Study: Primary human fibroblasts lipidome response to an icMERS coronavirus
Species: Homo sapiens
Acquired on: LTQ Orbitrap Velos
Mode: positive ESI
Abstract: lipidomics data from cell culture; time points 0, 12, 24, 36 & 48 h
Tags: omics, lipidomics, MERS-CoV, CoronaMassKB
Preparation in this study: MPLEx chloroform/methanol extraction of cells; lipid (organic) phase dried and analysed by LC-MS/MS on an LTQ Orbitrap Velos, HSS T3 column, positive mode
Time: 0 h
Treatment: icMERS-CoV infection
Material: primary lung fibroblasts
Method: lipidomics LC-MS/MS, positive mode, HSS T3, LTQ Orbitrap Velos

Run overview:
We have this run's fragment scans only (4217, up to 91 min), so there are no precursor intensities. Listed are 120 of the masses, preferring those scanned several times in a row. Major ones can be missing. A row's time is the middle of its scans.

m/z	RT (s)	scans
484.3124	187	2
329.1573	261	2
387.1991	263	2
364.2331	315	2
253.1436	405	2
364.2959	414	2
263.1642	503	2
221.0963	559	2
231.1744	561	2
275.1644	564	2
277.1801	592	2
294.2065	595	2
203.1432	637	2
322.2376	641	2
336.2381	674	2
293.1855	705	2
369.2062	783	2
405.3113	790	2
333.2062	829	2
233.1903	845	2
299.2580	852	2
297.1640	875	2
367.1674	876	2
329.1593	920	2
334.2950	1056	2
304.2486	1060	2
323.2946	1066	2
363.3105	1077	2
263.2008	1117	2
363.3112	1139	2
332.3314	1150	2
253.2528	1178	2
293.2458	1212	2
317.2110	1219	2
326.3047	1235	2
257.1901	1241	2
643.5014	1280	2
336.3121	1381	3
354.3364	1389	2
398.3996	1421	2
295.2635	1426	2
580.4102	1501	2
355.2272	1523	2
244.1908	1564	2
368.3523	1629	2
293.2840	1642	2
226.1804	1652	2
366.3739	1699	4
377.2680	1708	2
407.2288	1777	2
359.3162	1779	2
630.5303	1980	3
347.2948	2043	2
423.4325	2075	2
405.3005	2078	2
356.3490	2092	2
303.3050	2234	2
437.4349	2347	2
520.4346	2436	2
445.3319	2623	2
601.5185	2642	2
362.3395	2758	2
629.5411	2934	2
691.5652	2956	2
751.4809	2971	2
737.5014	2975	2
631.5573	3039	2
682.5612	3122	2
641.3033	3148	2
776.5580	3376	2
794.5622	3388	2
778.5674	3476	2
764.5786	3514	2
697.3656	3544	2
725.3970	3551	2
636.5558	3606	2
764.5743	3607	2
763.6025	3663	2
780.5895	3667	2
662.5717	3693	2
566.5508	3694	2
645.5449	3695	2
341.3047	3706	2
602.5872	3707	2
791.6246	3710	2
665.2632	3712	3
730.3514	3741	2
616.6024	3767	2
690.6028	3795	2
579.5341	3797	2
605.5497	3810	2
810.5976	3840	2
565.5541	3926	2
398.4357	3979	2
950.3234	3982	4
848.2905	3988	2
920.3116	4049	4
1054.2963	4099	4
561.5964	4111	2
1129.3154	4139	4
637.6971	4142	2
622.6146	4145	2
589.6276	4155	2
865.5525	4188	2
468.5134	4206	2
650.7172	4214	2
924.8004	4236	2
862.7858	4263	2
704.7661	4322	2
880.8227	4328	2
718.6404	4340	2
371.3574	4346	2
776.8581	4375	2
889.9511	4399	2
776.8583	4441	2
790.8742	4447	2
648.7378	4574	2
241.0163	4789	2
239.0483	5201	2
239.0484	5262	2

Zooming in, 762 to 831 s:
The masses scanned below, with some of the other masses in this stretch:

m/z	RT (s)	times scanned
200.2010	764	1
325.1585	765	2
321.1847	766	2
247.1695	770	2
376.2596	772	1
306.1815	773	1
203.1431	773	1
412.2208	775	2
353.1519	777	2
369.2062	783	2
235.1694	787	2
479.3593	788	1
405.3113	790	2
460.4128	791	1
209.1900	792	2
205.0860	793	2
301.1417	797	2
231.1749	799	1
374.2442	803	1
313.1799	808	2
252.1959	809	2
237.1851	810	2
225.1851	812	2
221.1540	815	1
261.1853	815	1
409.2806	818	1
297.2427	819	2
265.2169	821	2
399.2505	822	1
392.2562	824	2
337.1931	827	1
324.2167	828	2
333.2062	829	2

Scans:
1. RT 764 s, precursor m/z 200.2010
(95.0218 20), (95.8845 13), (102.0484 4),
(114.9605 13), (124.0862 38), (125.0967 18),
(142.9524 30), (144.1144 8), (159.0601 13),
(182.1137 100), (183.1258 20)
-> Tentative composition C12H26NO+. Some main peaks are unassigned, so the spectrum may be mixed.

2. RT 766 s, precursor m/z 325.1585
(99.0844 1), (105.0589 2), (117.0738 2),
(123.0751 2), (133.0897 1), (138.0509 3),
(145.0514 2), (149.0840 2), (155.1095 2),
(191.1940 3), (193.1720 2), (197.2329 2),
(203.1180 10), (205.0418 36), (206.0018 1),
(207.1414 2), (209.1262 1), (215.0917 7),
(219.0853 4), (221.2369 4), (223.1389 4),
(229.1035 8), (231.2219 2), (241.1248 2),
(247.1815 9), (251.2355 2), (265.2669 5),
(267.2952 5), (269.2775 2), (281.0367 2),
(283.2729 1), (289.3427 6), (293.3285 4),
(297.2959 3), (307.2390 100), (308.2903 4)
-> Composition C24H21O+; not identified further. This scan alone may not settle the call. Some main peaks are unassigned, so the spectrum may be mixed.

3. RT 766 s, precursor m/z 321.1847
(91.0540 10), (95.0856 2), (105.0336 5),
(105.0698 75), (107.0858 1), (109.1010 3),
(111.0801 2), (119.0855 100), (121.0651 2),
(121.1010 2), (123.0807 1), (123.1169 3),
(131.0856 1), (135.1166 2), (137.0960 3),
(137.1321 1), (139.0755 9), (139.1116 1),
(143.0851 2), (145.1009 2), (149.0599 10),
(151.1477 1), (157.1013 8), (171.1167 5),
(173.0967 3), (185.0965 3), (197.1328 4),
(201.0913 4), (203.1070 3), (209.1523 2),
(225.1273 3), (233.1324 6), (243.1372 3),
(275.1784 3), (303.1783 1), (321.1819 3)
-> Composition C22H25O2+; not identified further.
Peak assignments:
  m/z 91.0540 C7H7+
  m/z 105.0336 C7H5O+
  m/z 105.0698 C8H9+
  m/z 119.0855 C9H11+
  m/z 139.0755 C8H11O2+
  m/z 149.0599 C9H9O2+
  m/z 157.1013 C12H13+
  m/z 171.1167 C13H15+
  m/z 201.0913 C13H13O2+
  m/z 233.1324 C18H17+ (loss of C4H8O2)
  m/z 321.1819 C22H25O2+ precursor

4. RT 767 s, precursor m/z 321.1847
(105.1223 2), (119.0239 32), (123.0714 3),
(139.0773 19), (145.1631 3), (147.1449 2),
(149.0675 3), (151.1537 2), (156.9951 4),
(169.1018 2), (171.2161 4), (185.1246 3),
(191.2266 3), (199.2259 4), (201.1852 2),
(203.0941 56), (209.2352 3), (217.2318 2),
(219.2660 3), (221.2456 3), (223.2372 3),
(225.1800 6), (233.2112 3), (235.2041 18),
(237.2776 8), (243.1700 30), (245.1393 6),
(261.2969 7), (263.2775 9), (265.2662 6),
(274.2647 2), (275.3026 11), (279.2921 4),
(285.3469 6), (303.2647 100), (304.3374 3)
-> Composition C22H25O2+; not identified further. This scan alone may not settle the call. Some main peaks are unassigned, so the spectrum may be mixed.

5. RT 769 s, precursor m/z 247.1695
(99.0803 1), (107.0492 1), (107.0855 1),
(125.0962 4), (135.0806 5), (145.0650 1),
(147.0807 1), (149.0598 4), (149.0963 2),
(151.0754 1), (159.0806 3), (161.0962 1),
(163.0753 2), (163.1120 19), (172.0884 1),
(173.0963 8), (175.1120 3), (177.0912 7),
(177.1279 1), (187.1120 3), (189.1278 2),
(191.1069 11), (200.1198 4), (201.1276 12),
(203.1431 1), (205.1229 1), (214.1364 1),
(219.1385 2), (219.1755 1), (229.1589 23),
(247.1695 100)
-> Ion C16H23O2+, likely [M+H]+ of C16H22O2; structure open.
Peak assignments:
  m/z 107.0855 C8H11+
  m/z 125.0962 C8H13O+
  m/z 135.0806 C9H11O+
  m/z 147.0807 C10H11O+
  m/z 149.0598 C9H9O2+ (loss of C7H14)
  m/z 149.0963 C10H13O+ (loss of C6H10O)
  m/z 159.0806 C11H11O+ (loss of C5H12O)
  m/z 161.0962 C11H13O+ (loss of C5H10O)
  m/z 163.0753 C10H11O2+ (loss of C6H12)
  m/z 163.1120 C11H15O+ (loss of C5H8O)
  m/z 173.0963 C12H13O+ (loss of C4H10O)
  m/z 175.1120 C12H15O+ (loss of C4H8O)
  m/z 177.0912 C11H13O2+ (loss of C5H10)
  m/z 187.1120 C13H15O+ (loss of C3H8O)
  m/z 189.1278 C13H17O+ (loss of C3H6O)
  m/z 191.1069 C12H15O2+ (loss of C4H8)
  m/z 200.1198 C14H16O+•
  m/z 201.1276 C14H17O+ (loss of C2H6O)
  m/z 203.1431 C14H19O+ (loss of C2H4O)
  m/z 205.1229 C13H17O2+ (loss of C3H6)
  m/z 219.1385 C14H19O2+ (loss of C2H4)
  m/z 229.1589 C16H21O+ (loss of H2O)
  m/z 247.1695 C16H23O2+ precursor

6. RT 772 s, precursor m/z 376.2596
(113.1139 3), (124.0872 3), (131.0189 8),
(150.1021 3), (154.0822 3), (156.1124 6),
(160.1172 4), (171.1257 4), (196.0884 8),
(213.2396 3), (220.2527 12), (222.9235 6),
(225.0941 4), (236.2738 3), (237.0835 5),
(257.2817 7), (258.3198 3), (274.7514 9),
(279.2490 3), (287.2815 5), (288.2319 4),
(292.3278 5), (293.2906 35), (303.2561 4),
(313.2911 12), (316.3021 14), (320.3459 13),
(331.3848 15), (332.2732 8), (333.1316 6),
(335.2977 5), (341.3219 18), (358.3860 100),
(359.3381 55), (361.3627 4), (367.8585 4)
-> Tentative composition C21H34N3O3+. This scan alone may not settle the call. Some main peaks are unassigned, so the spectrum may be mixed.

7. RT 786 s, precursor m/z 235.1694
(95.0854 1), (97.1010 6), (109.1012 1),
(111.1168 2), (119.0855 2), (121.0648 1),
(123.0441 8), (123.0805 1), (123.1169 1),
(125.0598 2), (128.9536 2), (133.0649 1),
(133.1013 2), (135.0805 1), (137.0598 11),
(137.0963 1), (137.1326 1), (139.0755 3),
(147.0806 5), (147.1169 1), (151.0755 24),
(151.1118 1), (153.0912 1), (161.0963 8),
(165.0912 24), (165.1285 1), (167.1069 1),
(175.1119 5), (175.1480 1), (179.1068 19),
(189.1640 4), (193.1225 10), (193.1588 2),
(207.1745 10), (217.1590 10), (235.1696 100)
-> Composition C15H23O2+; not identified further.
Peak assignments:
  m/z 95.0854 C7H11+
  m/z 97.1010 C7H13+
  m/z 109.1012 C8H13+
  m/z 111.1168 C8H15+
  m/z 119.0855 C9H11+
  m/z 121.0648 C8H9O+
  m/z 123.0441 C7H7O2+
  m/z 123.0805 C8H11O+
  m/z 123.1169 C9H15+
  m/z 125.0598 C7H9O2+
  m/z 133.0649 C9H9O+
  m/z 133.1013 C10H13+
  m/z 135.0805 C9H11O+
  m/z 137.0598 C8H9O2+ (loss of C7H14)
  m/z 137.0963 C9H13O+ (loss of C6H10O)
  m/z 137.1326 C10H17+ (loss of C5H6O2)
  m/z 139.0755 C8H11O2+ (loss of C7H12)
  m/z 147.0806 C10H11O+ (loss of C5H12O)
  m/z 147.1169 C11H15+ (loss of C4H8O2)
  m/z 151.0755 C9H11O2+ (loss of C6H12)
  m/z 151.1118 C10H15O+ (loss of C5H8O)
  m/z 153.0912 C9H13O2+ (loss of C6H10)
  m/z 161.0963 C11H13O+ (loss of C4H10O)
  m/z 165.0912 C10H13O2+ (loss of C5H10)
  m/z 167.1069 C10H15O2+ (loss of C5H8)
  m/z 175.1119 C12H15O+ (loss of C3H8O)
  m/z 175.1480 C13H19+ (loss of C2H4O2)
  m/z 179.1068 C11H15O2+ (loss of C4H8)
  m/z 189.1640 C14H21+ (loss of CH2O2)
  m/z 193.1225 C12H17O2+ (loss of C3H6)
  m/z 193.1588 C13H21O+ (loss of C2H2O)
  m/z 207.1745 C14H23O+ (loss of CO)
  m/z 217.1590 C15H21O+ (loss of H2O)
  m/z 235.1696 C15H23O2+ precursor

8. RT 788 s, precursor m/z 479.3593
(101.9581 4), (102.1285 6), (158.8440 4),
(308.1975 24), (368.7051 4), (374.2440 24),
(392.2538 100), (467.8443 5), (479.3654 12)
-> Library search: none. Tentative formulas, best first: C26H47N4O4+, score 0.35. By mass alone: 102.1285 C6H16N+.

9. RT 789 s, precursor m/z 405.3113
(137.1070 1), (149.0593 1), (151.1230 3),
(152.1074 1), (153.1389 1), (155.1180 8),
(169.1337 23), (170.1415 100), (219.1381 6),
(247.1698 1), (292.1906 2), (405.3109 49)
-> Level 4: C24H40N2O3 | [M+H]+.
Peak assignments:
  m/z 155.1180 C8H15N2O+
  m/z 169.1337 C9H17N2O+
  m/z 219.1381 C14H19O2+
  m/z 405.3109 C24H41N2O3+ precursor

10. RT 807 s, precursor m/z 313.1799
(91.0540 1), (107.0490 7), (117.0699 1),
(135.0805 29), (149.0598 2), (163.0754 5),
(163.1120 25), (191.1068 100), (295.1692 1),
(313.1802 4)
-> Composition C20H25O3+; not identified further.
Peak assignments:
  m/z 107.0490 C7H7O+
  m/z 135.0805 C9H11O+
  m/z 163.0754 C10H11O2+
  m/z 163.1120 C11H15O+
  m/z 191.1068 C12H15O2+
  m/z 313.1802 C20H25O3+ precursor

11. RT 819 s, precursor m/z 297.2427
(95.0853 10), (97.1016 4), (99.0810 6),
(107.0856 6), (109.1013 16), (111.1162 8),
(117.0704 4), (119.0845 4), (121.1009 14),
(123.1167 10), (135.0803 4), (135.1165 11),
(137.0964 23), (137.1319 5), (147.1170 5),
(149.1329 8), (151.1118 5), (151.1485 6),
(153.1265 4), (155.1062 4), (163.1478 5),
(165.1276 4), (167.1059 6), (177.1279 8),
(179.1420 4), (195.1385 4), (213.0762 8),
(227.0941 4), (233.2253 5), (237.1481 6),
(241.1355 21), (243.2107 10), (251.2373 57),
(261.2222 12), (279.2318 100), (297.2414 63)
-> Composition C18H33O3+; not identified further.
Peak assignments:
  m/z 95.0853 C7H11+
  m/z 97.1016 C7H13+
  m/z 99.0810 C6H11O+
  m/z 107.0856 C8H11+
  m/z 109.1013 C8H13+
  m/z 111.1162 C8H15+
  m/z 117.0704 C9H9+
  m/z 121.1009 C9H13+
  m/z 123.1167 C9H15+
  m/z 135.0803 C9H11O+
  m/z 135.1165 C10H15+
  m/z 137.0964 C9H13O+
  m/z 137.1319 C10H17+
  m/z 147.1170 C11H15+
  m/z 149.1329 C11H17+
  m/z 151.1118 C10H15O+
  m/z 151.1485 C11H19+
  m/z 153.1265 C10H17O+
  m/z 155.1062 C9H15O2+
  m/z 163.1478 C12H19+
  m/z 165.1276 C11H17O+
  m/z 167.1059 C10H15O2+
  m/z 233.2253 C17H29+ (loss of CH2O2 + H2O)
  m/z 243.2107 C18H27+ (loss of 3 H2O)
  m/z 251.2373 C17H31O+ (loss of CH2O2)
  m/z 261.2222 C18H29O+ (loss of 2 H2O)
  m/z 279.2318 C18H31O2+ (loss of H2O)
  m/z 297.2414 C18H33O3+ precursor

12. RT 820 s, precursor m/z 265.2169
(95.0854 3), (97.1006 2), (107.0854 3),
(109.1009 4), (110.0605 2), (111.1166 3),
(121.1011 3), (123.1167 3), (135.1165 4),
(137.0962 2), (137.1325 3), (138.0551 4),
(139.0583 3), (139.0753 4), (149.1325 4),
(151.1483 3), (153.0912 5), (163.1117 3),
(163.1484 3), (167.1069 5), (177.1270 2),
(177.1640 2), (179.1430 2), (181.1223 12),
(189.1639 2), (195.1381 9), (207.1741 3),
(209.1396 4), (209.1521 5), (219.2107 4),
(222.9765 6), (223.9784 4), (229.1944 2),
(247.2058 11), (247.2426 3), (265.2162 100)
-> Composition C17H29O2+; not identified further.
Peak assignments:
  m/z 95.0854 C7H11+
  m/z 97.1006 C7H13+
  m/z 107.0854 C8H11+
  m/z 109.1009 C8H13+
  m/z 111.1166 C8H15+
  m/z 121.1011 C9H13+
  m/z 123.1167 C9H15+
  m/z 135.1165 C10H15+
  m/z 137.0962 C9H13O+
  m/z 137.1325 C10H17+
  m/z 139.0753 C8H11O2+
  m/z 149.1325 C11H17+
  m/z 151.1483 C11H19+
  m/z 153.0912 C9H13O2+
  m/z 163.1117 C11H15O+
  m/z 163.1484 C12H19+
  m/z 167.1069 C10H15O2+ (loss of C7H14)
  m/z 177.1270 C12H17O+ (loss of C5H12O)
  m/z 177.1640 C13H21+ (loss of C4H8O2)
  m/z 179.1430 C12H19O+ (loss of C5H10O)
  m/z 181.1223 C11H17O2+ (loss of C6H12)
  m/z 189.1639 C14H21+ (loss of C3H8O2)
  m/z 195.1381 C12H19O2+ (loss of C5H10)
  m/z 207.1741 C14H23O+ (loss of C3H6O)
  m/z 219.2107 C16H27+ (loss of CH2O2)
  m/z 229.1944 C17H25+ (loss of 2 H2O)
  m/z 247.2058 C17H27O+ (loss of H2O)
  m/z 265.2162 C17H29O2+ precursor

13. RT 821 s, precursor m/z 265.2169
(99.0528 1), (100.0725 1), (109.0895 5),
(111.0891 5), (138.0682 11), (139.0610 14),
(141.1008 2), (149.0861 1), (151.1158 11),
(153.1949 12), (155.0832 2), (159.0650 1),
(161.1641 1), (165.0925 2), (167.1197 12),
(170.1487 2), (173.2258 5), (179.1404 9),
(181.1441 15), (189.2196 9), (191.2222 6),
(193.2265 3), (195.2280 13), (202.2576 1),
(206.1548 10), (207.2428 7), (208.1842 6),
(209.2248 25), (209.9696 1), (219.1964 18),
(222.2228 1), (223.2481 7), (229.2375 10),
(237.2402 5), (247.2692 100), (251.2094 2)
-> Tentative composition C17H29O2+. This scan alone may not settle the call. Some main peaks are unassigned, so the spectrum may be mixed.

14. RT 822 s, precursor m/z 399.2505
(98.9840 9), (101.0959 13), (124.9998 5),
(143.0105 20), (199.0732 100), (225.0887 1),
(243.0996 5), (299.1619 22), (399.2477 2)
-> Tri(butoxyethyl)phosphate, C18H39O7P, [M+H]+, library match (level 2). SMILES CCCCOCCOP(=O)(OCCOCCCC)OCCOCCCC No standard was run, so an isomer is possible. Class: Organic acids and derivatives / Organic phosphoric acids and derivatives.
Peak assignments:
  m/z 98.9840 H4O4P+
  m/z 101.0959 C6H13O+ (*CCOCCCC)
  m/z 124.9998 C2H6O4P+
  m/z 143.0105 C2H8O5P+
  m/z 199.0732 C6H16O5P+
  m/z 225.0887 C8H18O5P+
  m/z 243.0996 C8H20O6P+
  m/z 299.1619 C12H28O6P+ (*OP(=O)(OCCOCCCC)OCCOCCCC)
  m/z 399.2477 C18H40O7P+ precursor

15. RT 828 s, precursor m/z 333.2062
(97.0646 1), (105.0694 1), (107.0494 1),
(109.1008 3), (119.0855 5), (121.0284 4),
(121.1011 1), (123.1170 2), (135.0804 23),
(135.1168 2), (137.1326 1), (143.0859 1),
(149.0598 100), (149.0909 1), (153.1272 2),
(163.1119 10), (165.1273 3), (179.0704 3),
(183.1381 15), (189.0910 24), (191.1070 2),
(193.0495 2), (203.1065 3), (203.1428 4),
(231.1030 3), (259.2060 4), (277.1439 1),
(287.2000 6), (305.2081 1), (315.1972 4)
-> Composition C20H29O4+; not identified further.
Peak assignments:
  m/z 119.0855 C9H11+
  m/z 135.0804 C9H11O+
  m/z 149.0598 C9H9O2+
  m/z 163.1119 C11H15O+
  m/z 183.1381 C11H19O2+
  m/z 189.0910 C12H13O2+
  m/z 203.1428 C14H19O+
  m/z 287.2000 C19H27O2+ (loss of CH2O2)

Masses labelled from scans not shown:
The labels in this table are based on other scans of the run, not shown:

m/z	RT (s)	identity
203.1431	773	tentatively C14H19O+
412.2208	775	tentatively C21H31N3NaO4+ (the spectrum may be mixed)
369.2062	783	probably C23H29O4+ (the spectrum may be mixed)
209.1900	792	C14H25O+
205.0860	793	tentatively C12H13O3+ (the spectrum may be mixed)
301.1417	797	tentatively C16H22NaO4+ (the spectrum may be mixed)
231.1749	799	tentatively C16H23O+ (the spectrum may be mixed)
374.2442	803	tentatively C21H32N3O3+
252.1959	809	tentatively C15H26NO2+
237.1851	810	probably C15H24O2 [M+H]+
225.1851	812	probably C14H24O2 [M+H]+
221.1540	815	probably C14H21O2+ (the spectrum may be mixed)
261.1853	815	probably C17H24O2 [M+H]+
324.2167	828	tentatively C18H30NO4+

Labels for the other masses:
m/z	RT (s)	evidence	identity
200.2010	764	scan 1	tentatively C12H26NO+ (the spectrum may be mixed)
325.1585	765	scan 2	probably C24H21O+ (the spectrum may be mixed)
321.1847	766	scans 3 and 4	C22H25O2+
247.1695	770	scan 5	probably C16H22O2 [M+H]+
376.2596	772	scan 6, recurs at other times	tentatively C21H34N3O3+ (the spectrum may be mixed) (perhaps background, or a peak's tail)
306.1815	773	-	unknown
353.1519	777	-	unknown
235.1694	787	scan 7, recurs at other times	C15H23O2+ (perhaps background, or a peak's tail)
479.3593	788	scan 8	unknown
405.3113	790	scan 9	probably C24H40N2O3 [M+H]+
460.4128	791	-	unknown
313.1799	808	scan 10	C20H25O3+
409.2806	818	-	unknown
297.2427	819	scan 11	C18H33O3+
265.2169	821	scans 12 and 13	C17H29O2+
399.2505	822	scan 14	putatively Tri(butoxyethyl)phosphate, C18H39O7P [M+H]+, usually a lab contaminant
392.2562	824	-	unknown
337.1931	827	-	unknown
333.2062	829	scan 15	C20H29O4+